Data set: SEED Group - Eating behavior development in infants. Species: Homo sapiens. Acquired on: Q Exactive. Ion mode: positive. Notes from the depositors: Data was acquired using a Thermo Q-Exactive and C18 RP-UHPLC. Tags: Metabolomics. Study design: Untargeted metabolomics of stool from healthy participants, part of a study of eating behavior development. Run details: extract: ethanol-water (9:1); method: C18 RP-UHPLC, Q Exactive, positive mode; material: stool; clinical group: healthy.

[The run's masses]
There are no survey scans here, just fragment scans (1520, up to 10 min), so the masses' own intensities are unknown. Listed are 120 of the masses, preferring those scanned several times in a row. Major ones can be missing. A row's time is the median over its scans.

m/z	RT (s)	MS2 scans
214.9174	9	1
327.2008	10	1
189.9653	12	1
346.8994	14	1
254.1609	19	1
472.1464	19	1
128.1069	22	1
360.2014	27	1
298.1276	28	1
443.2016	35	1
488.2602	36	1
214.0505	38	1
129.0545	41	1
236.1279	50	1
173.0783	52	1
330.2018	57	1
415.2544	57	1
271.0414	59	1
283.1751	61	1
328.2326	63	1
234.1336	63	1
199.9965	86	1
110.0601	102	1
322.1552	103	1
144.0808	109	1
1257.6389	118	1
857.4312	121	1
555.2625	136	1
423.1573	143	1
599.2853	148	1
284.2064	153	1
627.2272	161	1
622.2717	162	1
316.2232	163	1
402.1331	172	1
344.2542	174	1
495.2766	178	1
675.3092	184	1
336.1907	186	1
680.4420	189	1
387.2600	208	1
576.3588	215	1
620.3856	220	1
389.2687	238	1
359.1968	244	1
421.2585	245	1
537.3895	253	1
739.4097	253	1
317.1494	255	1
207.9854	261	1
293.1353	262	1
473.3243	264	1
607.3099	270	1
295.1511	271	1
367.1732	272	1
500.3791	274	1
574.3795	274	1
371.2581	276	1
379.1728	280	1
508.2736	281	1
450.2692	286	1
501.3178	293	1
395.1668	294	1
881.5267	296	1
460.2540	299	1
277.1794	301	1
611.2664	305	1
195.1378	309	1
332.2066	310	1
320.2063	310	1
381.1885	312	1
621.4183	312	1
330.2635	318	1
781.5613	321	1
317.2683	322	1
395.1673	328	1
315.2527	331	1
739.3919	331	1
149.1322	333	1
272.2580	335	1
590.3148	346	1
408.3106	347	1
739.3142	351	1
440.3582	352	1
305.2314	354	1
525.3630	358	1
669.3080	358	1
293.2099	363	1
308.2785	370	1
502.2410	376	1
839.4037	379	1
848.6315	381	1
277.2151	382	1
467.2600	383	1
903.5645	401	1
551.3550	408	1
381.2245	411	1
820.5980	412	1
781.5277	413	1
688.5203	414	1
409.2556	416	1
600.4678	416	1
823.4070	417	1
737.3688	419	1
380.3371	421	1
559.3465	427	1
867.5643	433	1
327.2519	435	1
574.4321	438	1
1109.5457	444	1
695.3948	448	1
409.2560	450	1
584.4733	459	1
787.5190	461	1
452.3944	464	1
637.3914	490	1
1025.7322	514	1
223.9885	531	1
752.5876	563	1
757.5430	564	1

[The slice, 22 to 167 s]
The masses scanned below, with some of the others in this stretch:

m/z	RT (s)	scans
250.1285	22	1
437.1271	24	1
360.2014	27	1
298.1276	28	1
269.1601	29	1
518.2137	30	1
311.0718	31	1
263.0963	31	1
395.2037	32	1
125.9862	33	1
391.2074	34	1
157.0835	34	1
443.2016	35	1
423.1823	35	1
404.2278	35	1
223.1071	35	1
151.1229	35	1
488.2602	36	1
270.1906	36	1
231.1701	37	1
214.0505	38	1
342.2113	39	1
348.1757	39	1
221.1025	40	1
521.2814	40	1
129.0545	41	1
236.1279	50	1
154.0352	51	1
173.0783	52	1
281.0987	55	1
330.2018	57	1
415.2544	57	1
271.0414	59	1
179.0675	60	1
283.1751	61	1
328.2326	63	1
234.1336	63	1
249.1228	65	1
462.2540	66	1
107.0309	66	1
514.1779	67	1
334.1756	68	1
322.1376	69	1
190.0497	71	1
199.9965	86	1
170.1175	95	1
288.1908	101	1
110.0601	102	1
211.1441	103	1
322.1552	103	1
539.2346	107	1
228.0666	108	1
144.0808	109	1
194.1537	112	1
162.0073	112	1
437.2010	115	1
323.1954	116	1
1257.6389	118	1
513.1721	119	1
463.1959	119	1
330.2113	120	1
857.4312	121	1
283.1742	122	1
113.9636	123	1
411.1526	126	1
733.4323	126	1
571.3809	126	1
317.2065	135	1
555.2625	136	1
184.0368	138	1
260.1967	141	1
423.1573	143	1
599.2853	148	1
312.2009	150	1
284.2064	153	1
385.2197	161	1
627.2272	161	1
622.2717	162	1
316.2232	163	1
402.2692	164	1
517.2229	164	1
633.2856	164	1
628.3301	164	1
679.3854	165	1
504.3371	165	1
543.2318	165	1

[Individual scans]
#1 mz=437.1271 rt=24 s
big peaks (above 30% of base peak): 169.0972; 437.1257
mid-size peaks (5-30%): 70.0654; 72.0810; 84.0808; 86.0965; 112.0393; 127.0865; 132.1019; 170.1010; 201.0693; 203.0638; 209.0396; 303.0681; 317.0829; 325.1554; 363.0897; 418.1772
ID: Low-mass fragments fit 132.1019 C6H14NO2+, 112.0393 C5H6NO2+, 86.0965 C5H12N+, 84.0808 C5H10N+, 72.0810 C4H10N+, 70.0654 C4H8N+. Ranked ion formulas (unconfirmed): C22H21N4O4S+ 0.19. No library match.

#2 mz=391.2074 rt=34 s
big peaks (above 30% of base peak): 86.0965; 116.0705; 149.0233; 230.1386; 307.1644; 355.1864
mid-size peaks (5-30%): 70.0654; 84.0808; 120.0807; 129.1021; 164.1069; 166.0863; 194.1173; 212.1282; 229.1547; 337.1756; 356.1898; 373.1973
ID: Likely formula C17H30N2O8 ([M+H]+, ion C17H31N2O8+). Likely class: Carboxylic acids and derivatives. A better scan would help confirm this.
Assigned peaks: 70.0654: C4H8N+; 84.0808: C5H10N+; 86.0965: C5H12N+; 116.0705: C5H10NO2+; 120.0807: C8H10N+; 129.1021: C6H13N2O+; 149.0233: C8H5O3+; 164.1069: C10H14NO+; 166.0863: C9H12NO2+; 194.1173: C11H16NO2+; 212.1282: C11H18NO3+; 229.1547: C11H21N2O3+; 230.1386: C11H20NO4+; 307.1644: C16H23N2O4+; 337.1756: C17H25N2O5+ (loss of 3 H2O); 355.1864: C17H27N2O6+ (loss of 2 H2O); 373.1973: C17H29N2O7+ (loss of H2O)
Ranked candidates for C17H30N2O8 [M+H]+: CC(C)CC(NC(=O)C1CCCN1CC(=O)C(O)C(O)C(O)CO)C(=O)O (in silico), p=0.10; other, p=0.90

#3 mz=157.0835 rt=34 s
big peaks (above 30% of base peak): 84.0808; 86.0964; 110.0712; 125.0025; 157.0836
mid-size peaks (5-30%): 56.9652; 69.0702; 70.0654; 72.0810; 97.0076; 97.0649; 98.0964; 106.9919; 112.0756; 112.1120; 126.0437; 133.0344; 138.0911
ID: Low-mass fragments fit 110.0712 C5H8N3+, 84.0808 C5H10N+. Formula: undetermined. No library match.

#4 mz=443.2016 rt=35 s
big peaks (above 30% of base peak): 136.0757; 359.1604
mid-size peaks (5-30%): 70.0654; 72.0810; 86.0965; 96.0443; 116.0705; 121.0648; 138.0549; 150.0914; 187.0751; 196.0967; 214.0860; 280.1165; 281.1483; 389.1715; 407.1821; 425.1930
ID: Likely formula C20H30N2O9 ([M+H]+, ion C20H31N2O9+).
Assigned peaks: 70.0654: C4H8N+; 72.0810: C4H10N+; 86.0965: C5H12N+; 96.0443: C5H6NO+; 116.0705: C5H10NO2+; 121.0648: C8H9O+; 136.0757: C8H10NO+; 138.0549: C7H8NO2+; 150.0914: C9H12NO+; 187.0751: C12H11O2+; 196.0967: C10H14NO3+; 214.0860: C13H12NO2+; 281.1483: C14H21N2O4+; 359.1604: C19H23N2O5+; 389.1715: C20H25N2O6+ (loss of 3 H2O); 407.1821: C20H27N2O7+ (loss of 2 H2O); 425.1930: C20H29N2O8+ (loss of H2O)
Ranked candidates for C20H30N2O9 [M+H]+: CC(C)C(NC(=O)C(Cc1ccc(O)cc1)NCC(=O)C(O)C(O)C(O)CO)C(=O)O (in silico), p=0.06; CC(C)C(NCC1(O)OCC(O)C(O)C1O)C(=O)NC(Cc1ccc(O)cc1)C(=O)O, p=0.04; other, p=0.90

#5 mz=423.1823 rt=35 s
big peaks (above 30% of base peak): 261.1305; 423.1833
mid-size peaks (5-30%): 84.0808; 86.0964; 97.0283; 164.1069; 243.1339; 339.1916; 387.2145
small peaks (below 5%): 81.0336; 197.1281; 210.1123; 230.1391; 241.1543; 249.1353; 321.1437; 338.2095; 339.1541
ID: Neutral losses: C6H10O5 to 261.1305. Low-mass fragments fit 86.0964 C5H12N+, 84.0808 C5H10N+, 81.0336 C5H5O+. Formula: undetermined. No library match.

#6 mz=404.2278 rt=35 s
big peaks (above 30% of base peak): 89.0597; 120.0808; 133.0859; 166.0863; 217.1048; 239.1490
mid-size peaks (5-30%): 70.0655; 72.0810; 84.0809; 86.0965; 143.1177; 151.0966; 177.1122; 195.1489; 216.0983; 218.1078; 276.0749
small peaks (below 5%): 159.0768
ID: Low-mass fragments fit 120.0808 C8H10N+, 89.0597 C4H9O2+, 86.0965 C5H12N+, 84.0809 C5H10N+, 72.0810 C4H10N+, 70.0655 C4H8N+. Formula: undetermined. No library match.

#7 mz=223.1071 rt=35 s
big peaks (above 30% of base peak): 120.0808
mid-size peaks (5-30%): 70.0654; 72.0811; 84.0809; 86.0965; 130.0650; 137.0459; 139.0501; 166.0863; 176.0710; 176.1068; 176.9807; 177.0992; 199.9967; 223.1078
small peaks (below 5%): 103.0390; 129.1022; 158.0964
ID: [M+H]+ of C11H14N2O3; a weak lead is Glycyl-phenylalanine, NCC(=O)NC(Cc1ccccc1)C(=O)O or something close to it.
Assigned peaks: 70.0654: C4H8N+; 72.0811: C4H10N+; 84.0809: C5H10N+; 86.0965: C5H12N+; 103.0390: C4H7O3+; 120.0808: C8H10N+; 130.0650: C9H8N+ (loss of C2H7NO3); 139.0501: C6H7N2O2+ (loss of C5H8O); 166.0863: C9H12NO2+ (loss of C2H3NO); 176.0710: C10H10NO2+ (loss of CH5NO); 223.1078: C11H15N2O3+ (precursor)

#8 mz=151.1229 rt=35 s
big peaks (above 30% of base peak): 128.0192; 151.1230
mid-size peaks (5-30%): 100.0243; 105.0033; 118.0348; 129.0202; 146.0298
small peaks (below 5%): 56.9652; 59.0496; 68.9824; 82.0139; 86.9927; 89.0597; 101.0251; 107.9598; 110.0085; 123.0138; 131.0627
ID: Tentative composition C9H15N2+. A better scan would help confirm this.

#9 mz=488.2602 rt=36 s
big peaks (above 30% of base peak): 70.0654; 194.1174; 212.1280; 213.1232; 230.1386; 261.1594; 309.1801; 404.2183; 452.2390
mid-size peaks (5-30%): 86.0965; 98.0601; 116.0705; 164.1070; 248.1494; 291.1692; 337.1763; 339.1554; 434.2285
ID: Likely formula C22H37N3O9 ([M+H]+, ion C22H38N3O9+).
Assigned peaks: 70.0654: C4H8N+; 86.0965: C5H12N+; 98.0601: C5H8NO+; 116.0705: C5H10NO2+; 164.1070: C10H14NO+; 194.1174: C11H16NO2+; 212.1280: C11H18NO3+; 213.1232: C10H17N2O3+; 230.1386: C11H20NO4+; 248.1494: C11H22NO5+; 261.1594: C15H21N2O2+; 291.1692: C16H23N2O3+; 309.1801: C16H25N2O4+; 337.1763: C17H25N2O5+; 339.1554: C16H23N2O6+; 404.2183: C21H30N3O5+; 434.2285: C22H32N3O6+ (loss of 3 H2O); 452.2390: C22H34N3O7+ (loss of 2 H2O)
Ranked candidates for C22H37N3O9 [M+H]+: CC(C)CC(NCC(=O)C(O)C(O)C(O)CO)C(=O)N1CCCC1C(=O)N1CCCC1C(=O)O (in silico), p=0.09; CCC(C)C(NCC(=O)C(O)C(O)C(O)CO)C(=O)N1CCCC1C(=O)N1CCCC1C(=O)O (in silico), p=0.05; other, p=0.86

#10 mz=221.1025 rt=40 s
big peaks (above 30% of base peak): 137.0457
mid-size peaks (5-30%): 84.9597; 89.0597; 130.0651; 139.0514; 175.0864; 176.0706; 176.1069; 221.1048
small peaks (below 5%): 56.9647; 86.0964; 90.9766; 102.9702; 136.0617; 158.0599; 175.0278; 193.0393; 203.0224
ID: Likely formula C10H12N4O2 ([M+H]+, ion C10H13N4O2+). Likely class: Imidazopyrimidines.
Assigned peaks: 130.0651: C9H8N+ (loss of CH5N3O2); 137.0457: C5H5N4O+ (loss of C5H8O); 221.1048: C10H13N4O2+ (precursor)

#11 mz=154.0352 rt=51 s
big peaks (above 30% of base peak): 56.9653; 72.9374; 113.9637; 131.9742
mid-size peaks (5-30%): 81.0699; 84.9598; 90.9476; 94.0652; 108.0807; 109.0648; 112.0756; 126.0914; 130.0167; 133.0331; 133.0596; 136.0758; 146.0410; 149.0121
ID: Formula: undetermined. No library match.

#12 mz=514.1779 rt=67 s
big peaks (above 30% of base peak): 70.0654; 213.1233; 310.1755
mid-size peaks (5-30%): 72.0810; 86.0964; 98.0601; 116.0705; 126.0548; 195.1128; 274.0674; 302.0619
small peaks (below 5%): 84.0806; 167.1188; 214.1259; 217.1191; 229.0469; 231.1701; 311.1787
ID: Likely formula C21H31N5O6S2 ([M+H]+, ion C21H32N5O6S2+).
Assigned peaks: 70.0654: C4H8N+; 72.0810: C4H10N+; 86.0964: C5H12N+; 98.0601: C5H8NO+; 116.0705: C5H10NO2+; 126.0548: C6H8NO2+; 195.1128: C10H15N2O2+; 213.1233: C10H17N2O3+; 310.1755: C15H24N3O4+
Ranked candidates for C21H31N5O6S2 [M+H]+: NC1CSSCC(C(=O)N2CCCC2C(=O)N2CCCC2C(=O)N2CCCC2C(=O)O)NC1=O (in silico), p=0.15; other, p=0.85

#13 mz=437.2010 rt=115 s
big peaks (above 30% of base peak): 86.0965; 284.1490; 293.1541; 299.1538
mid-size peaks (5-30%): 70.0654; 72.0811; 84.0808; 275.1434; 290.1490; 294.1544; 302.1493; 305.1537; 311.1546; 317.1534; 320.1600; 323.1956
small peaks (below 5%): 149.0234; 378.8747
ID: Low-mass fragments fit 86.0965 C5H12N+, 84.0808 C5H10N+, 72.0811 C4H10N+, 70.0654 C4H8N+. Formula: undetermined. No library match.

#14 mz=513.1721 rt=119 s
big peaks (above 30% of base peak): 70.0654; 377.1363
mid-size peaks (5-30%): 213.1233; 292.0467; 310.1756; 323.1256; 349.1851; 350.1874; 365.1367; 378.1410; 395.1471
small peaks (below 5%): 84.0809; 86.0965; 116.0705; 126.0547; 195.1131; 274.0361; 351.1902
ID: Low-mass fragments fit 70.0654 C4H8N+. Ranked ion formulas (unconfirmed): C23H33N2O7S2+ 0.14. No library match.

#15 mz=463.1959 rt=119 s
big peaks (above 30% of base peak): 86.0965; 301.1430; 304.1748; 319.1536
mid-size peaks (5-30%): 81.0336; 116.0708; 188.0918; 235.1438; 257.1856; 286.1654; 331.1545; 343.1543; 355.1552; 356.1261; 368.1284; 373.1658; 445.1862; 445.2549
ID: Neutral losses: H2O to 445.1862, C6H10O5 to 301.1430. Low-mass fragments fit 116.0708 C5H10NO2+, 86.0965 C5H12N+, 81.0336 C5H5O+. Formula: undetermined. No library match.

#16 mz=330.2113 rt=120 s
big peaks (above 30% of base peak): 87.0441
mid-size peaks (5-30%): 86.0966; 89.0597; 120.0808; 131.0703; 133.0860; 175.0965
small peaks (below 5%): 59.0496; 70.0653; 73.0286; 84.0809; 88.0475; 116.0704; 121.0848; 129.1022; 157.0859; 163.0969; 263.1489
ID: Tentative composition C13H32NO8+. This ion alone may not settle the call.
Assigned peaks: 84.0809: C5H10N+; 86.0966: C5H12N+; 87.0441: C4H7O2+; 89.0597: C4H9O2+; 120.0808: C8H10N+; 131.0703: C6H11O3+; 175.0965: C8H15O4+; 263.1489: C12H23O6+

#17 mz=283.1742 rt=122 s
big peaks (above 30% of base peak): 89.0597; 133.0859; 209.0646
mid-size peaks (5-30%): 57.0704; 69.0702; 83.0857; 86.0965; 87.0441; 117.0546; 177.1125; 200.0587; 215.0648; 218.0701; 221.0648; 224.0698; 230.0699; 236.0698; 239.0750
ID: Low-mass fragments fit 89.0597 C4H9O2+, 87.0441 C4H7O2+, 86.0965 C5H12N+, 83.0857 C6H11+, 69.0702 C5H9+, 57.0704 C4H9+. Formula: undetermined. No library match.

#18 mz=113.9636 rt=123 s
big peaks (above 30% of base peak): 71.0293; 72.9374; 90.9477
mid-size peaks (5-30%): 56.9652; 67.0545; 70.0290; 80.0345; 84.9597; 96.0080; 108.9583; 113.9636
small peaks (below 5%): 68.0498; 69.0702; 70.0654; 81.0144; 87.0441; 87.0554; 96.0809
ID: Probably not a sample metabolite as such: iron adduct ion, FeC2H4NO+.

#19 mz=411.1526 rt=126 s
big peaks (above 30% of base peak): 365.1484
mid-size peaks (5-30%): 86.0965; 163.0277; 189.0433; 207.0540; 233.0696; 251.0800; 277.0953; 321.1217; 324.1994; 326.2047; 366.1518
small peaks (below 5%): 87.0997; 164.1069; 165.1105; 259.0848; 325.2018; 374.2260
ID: Neutral losses: CH2O2 to 365.1484. Low-mass fragments fit 86.0965 C5H12N+. Formula: undetermined. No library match.

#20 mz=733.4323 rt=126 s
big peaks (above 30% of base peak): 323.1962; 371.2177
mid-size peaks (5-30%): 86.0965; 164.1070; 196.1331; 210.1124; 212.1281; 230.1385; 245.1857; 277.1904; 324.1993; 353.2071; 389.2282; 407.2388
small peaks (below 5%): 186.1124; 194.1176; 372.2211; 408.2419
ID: Low-mass fragments fit 164.1070 C10H14NO+, 86.0965 C5H12N+. Formula: undetermined. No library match.

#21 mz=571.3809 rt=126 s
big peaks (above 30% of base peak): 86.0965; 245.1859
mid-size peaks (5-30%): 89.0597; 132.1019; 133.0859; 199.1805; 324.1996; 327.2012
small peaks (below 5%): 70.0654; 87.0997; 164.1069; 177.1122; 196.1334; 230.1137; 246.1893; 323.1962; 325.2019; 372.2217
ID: Low-mass fragments fit 132.1019 C6H14NO2+, 89.0597 C4H9O2+, 86.0965 C5H12N+. Formula: undetermined. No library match.

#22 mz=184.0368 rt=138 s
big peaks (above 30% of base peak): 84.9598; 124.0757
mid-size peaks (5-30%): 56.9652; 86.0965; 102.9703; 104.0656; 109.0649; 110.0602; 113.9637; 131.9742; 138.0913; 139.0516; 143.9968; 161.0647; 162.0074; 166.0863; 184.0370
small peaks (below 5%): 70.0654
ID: Tentative composition C9H7NNaO2+. This ion alone may not settle the call. Some main peaks are unassigned, so the spectrum may be mixed.

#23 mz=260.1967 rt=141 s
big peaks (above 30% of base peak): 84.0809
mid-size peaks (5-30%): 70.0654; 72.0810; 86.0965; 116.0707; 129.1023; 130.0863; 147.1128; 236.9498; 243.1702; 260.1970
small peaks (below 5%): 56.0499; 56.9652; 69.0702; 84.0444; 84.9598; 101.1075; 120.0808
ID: [M+H]+ of C12H25N3O3; a weak lead is H-Lys-Leu-OH, CC(C)CC(NC(=O)C(N)CCCCN)C(=O)O or something close to it.
Assigned peaks: 70.0654: C4H8N+; 72.0810: C4H10N+; 84.0809: C5H10N+; 86.0965: C5H12N+; 101.1075: C5H13N2+; 116.0707: C5H10NO2+; 120.0808: C8H10N+; 129.1023: C6H13N2O+; 130.0863: C6H12NO2+; 147.1128: C6H15N2O2+; 243.1702: C12H23N2O3+ (loss of NH3); 260.1970: C12H26N3O3+ (precursor)

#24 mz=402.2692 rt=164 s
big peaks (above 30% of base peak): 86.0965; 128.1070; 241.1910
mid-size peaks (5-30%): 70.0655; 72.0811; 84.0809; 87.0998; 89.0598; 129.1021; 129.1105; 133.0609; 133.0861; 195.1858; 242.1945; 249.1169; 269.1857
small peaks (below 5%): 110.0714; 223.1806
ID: Composition C17H40NO9+; not identified further. Likely class: Organooxygen compounds. A better scan would help confirm this.
Assigned peaks: 89.0598: C4H9O2+

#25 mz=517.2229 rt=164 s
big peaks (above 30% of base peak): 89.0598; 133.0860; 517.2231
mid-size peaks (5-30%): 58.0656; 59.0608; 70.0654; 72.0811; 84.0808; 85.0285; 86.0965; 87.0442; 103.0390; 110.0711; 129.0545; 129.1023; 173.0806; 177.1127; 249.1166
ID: Low-mass fragments fit 129.1023 C6H13N2O+, 110.0711 C5H8N3+, 103.0390 C4H7O3+, 89.0598 C4H9O2+, 87.0442 C4H7O2+, 86.0965 C5H12N+, 85.0285 C4H5O2+, 84.0808 C5H10N+, 72.0811 C4H10N+, 70.0654 C4H8N+, 59.0608 C2H7N2+, 58.0656 C3H8N+. Formula: undetermined. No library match.

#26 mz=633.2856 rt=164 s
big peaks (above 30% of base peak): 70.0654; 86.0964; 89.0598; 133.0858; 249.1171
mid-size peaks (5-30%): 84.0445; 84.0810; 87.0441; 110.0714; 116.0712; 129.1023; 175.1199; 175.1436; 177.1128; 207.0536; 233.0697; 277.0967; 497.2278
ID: Low-mass fragments fit 129.1023 C6H13N2O+, 116.0712 C5H10NO2+, 89.0598 C4H9O2+, 87.0441 C4H7O2+, 86.0964 C5H12N+, 84.0810 C5H10N+, 84.0445 C4H6NO+, 70.0654 C4H8N+. Formula: undetermined. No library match.

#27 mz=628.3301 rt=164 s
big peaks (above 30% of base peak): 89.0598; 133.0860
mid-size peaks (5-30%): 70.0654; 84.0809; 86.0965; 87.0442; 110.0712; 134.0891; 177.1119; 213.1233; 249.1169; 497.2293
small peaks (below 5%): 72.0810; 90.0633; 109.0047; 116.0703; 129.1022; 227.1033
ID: Low-mass fragments fit 110.0712 C5H8N3+, 89.0598 C4H9O2+, 87.0442 C4H7O2+, 86.0965 C5H12N+, 84.0809 C5H10N+, 70.0654 C4H8N+. Formula: undetermined. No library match.

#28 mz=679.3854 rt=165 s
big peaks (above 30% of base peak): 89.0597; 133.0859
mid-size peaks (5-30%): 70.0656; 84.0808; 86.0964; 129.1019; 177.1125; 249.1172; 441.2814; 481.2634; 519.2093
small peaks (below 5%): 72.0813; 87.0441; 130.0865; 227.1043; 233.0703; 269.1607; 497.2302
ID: Likely formula C28H55NO16 ([M+NH4]+, ion C28H59N2O16+). Likely class: Organooxygen compounds. A better scan would help confirm this.
Assigned peaks: 70.0656: C4H8N+; 84.0808: C5H10N+; 86.0964: C5H12N+; 89.0597: C4H9O2+; 129.1019: C6H13N2O+; 177.1125: C8H17O4+; 441.2814: C19H41N2O9+
Ranked candidates for C28H55NO16 [M+NH4]+: CC(=O)NC1C(OCCOCCOCCOCCOCCOCCOCCOCCOCCOCCO)OC(CO)C(O)C1O (in silico), p=0.12; other, p=0.88

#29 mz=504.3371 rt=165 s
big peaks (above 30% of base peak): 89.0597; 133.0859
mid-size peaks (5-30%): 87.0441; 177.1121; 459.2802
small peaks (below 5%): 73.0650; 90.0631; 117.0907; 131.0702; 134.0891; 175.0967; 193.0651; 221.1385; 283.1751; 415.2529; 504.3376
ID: Tentatively CCOCCOCCOCCOCCOCCOCCOCCOCCOCCOCCO (C22H46O11, [M+NH4]+). Likely class: Organooxygen compounds.
Assigned peaks: 87.0441: C4H7O2+; 89.0597: C4H9O2+; 177.1121: C8H17O4+; 459.2802: C20H43O11+ (loss of C2H7N); 504.3376: C22H50NO11+ (precursor)
Ranked candidates for C22H46O11 [M+NH4]+: CCOCCOCCOCCOCCOCCOCCOCCOCCOCCOCCO, p=0.64; OCCOCCOCCOCCOCCCCOCCOCCOCCOCCOCCO, p=0.03; other, p=0.33

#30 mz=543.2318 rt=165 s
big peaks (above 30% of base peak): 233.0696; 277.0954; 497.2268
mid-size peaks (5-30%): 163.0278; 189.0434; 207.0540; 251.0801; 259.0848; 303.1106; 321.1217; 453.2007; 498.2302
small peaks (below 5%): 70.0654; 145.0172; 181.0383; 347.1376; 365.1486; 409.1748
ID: Tentative composition C26H36N2NaO9+. This ion alone may not settle the call.
Assigned peaks: 189.0434: C11H6N2Na+; 233.0696: C13H10N2NaO+; 251.0801: C13H12N2NaO2+; 259.0848: C15H12N2NaO+; 277.0954: C15H14N2NaO2+; 303.1106: C17H16N2NaO2+; 321.1217: C17H18N2NaO3+; 497.2268: C25H34N2NaO7+ (loss of CH2O2)

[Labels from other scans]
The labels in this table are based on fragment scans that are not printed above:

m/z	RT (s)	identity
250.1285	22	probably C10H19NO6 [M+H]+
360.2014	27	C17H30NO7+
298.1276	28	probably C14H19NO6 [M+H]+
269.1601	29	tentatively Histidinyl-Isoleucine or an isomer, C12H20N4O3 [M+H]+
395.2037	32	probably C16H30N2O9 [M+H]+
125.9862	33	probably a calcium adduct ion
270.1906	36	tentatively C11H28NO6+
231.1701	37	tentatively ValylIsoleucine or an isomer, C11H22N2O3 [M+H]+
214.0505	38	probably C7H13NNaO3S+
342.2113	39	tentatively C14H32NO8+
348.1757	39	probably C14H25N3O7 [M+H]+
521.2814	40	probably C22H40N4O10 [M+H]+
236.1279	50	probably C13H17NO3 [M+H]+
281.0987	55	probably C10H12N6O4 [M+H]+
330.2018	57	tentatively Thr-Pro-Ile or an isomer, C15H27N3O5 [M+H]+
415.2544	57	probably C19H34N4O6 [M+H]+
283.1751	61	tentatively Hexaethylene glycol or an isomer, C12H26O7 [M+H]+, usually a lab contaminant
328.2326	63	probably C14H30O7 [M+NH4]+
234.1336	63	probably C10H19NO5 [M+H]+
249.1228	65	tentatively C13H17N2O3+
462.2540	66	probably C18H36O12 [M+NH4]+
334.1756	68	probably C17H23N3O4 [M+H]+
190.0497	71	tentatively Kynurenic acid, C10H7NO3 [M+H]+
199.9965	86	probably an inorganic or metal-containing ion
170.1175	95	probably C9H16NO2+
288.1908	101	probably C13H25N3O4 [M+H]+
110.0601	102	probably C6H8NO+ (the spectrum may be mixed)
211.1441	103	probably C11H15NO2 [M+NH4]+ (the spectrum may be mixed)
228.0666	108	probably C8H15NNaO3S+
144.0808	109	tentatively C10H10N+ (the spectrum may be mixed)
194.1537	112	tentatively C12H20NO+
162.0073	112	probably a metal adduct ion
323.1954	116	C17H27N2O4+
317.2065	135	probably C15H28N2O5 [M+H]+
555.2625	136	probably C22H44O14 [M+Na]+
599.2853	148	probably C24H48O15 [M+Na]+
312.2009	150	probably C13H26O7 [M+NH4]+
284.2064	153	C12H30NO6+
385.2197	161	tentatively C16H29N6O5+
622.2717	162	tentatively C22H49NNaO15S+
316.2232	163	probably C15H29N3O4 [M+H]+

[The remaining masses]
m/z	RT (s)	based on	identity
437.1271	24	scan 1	unlabelled
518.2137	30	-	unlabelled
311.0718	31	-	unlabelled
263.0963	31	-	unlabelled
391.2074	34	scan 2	probably C17H30N2O8 [M+H]+
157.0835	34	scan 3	unlabelled
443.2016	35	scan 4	probably C20H30N2O9 [M+H]+
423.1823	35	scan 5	unlabelled
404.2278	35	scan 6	unlabelled
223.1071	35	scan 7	tentatively Glycyl-phenylalanine or an isomer, C11H14N2O3 [M+H]+
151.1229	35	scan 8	tentatively C9H15N2+
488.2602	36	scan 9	probably C22H37N3O9 [M+H]+
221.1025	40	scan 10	probably C10H12N4O2 [M+H]+
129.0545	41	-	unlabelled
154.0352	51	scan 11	unlabelled
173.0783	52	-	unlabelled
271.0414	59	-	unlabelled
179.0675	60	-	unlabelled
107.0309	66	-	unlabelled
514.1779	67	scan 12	probably C21H31N5O6S2 [M+H]+
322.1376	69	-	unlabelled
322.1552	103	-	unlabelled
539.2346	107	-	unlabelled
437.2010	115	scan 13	unlabelled
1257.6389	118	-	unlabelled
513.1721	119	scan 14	unlabelled
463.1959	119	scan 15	unlabelled
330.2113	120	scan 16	tentatively C13H32NO8+
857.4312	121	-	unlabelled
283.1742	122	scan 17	unlabelled
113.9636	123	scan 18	probably an iron adduct ion
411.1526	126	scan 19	unlabelled
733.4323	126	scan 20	unlabelled
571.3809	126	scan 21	unlabelled
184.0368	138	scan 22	tentatively C9H7NNaO2+ (the spectrum may be mixed)
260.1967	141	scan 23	tentatively H-Lys-Leu-OH or an isomer, C12H25N3O3 [M+H]+
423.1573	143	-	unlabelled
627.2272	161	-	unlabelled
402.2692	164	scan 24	probably C17H40NO9+
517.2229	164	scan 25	unlabelled
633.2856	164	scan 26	unlabelled
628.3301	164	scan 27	unlabelled
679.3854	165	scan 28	probably C28H55NO16 [M+NH4]+
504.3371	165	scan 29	tentatively CCOCCOCCOCCOCCOCCOCCOCCOCCOCCOCCO, C22H46O11 [M+NH4]+, usually a lab contaminant
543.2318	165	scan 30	tentatively C26H36N2NaO9+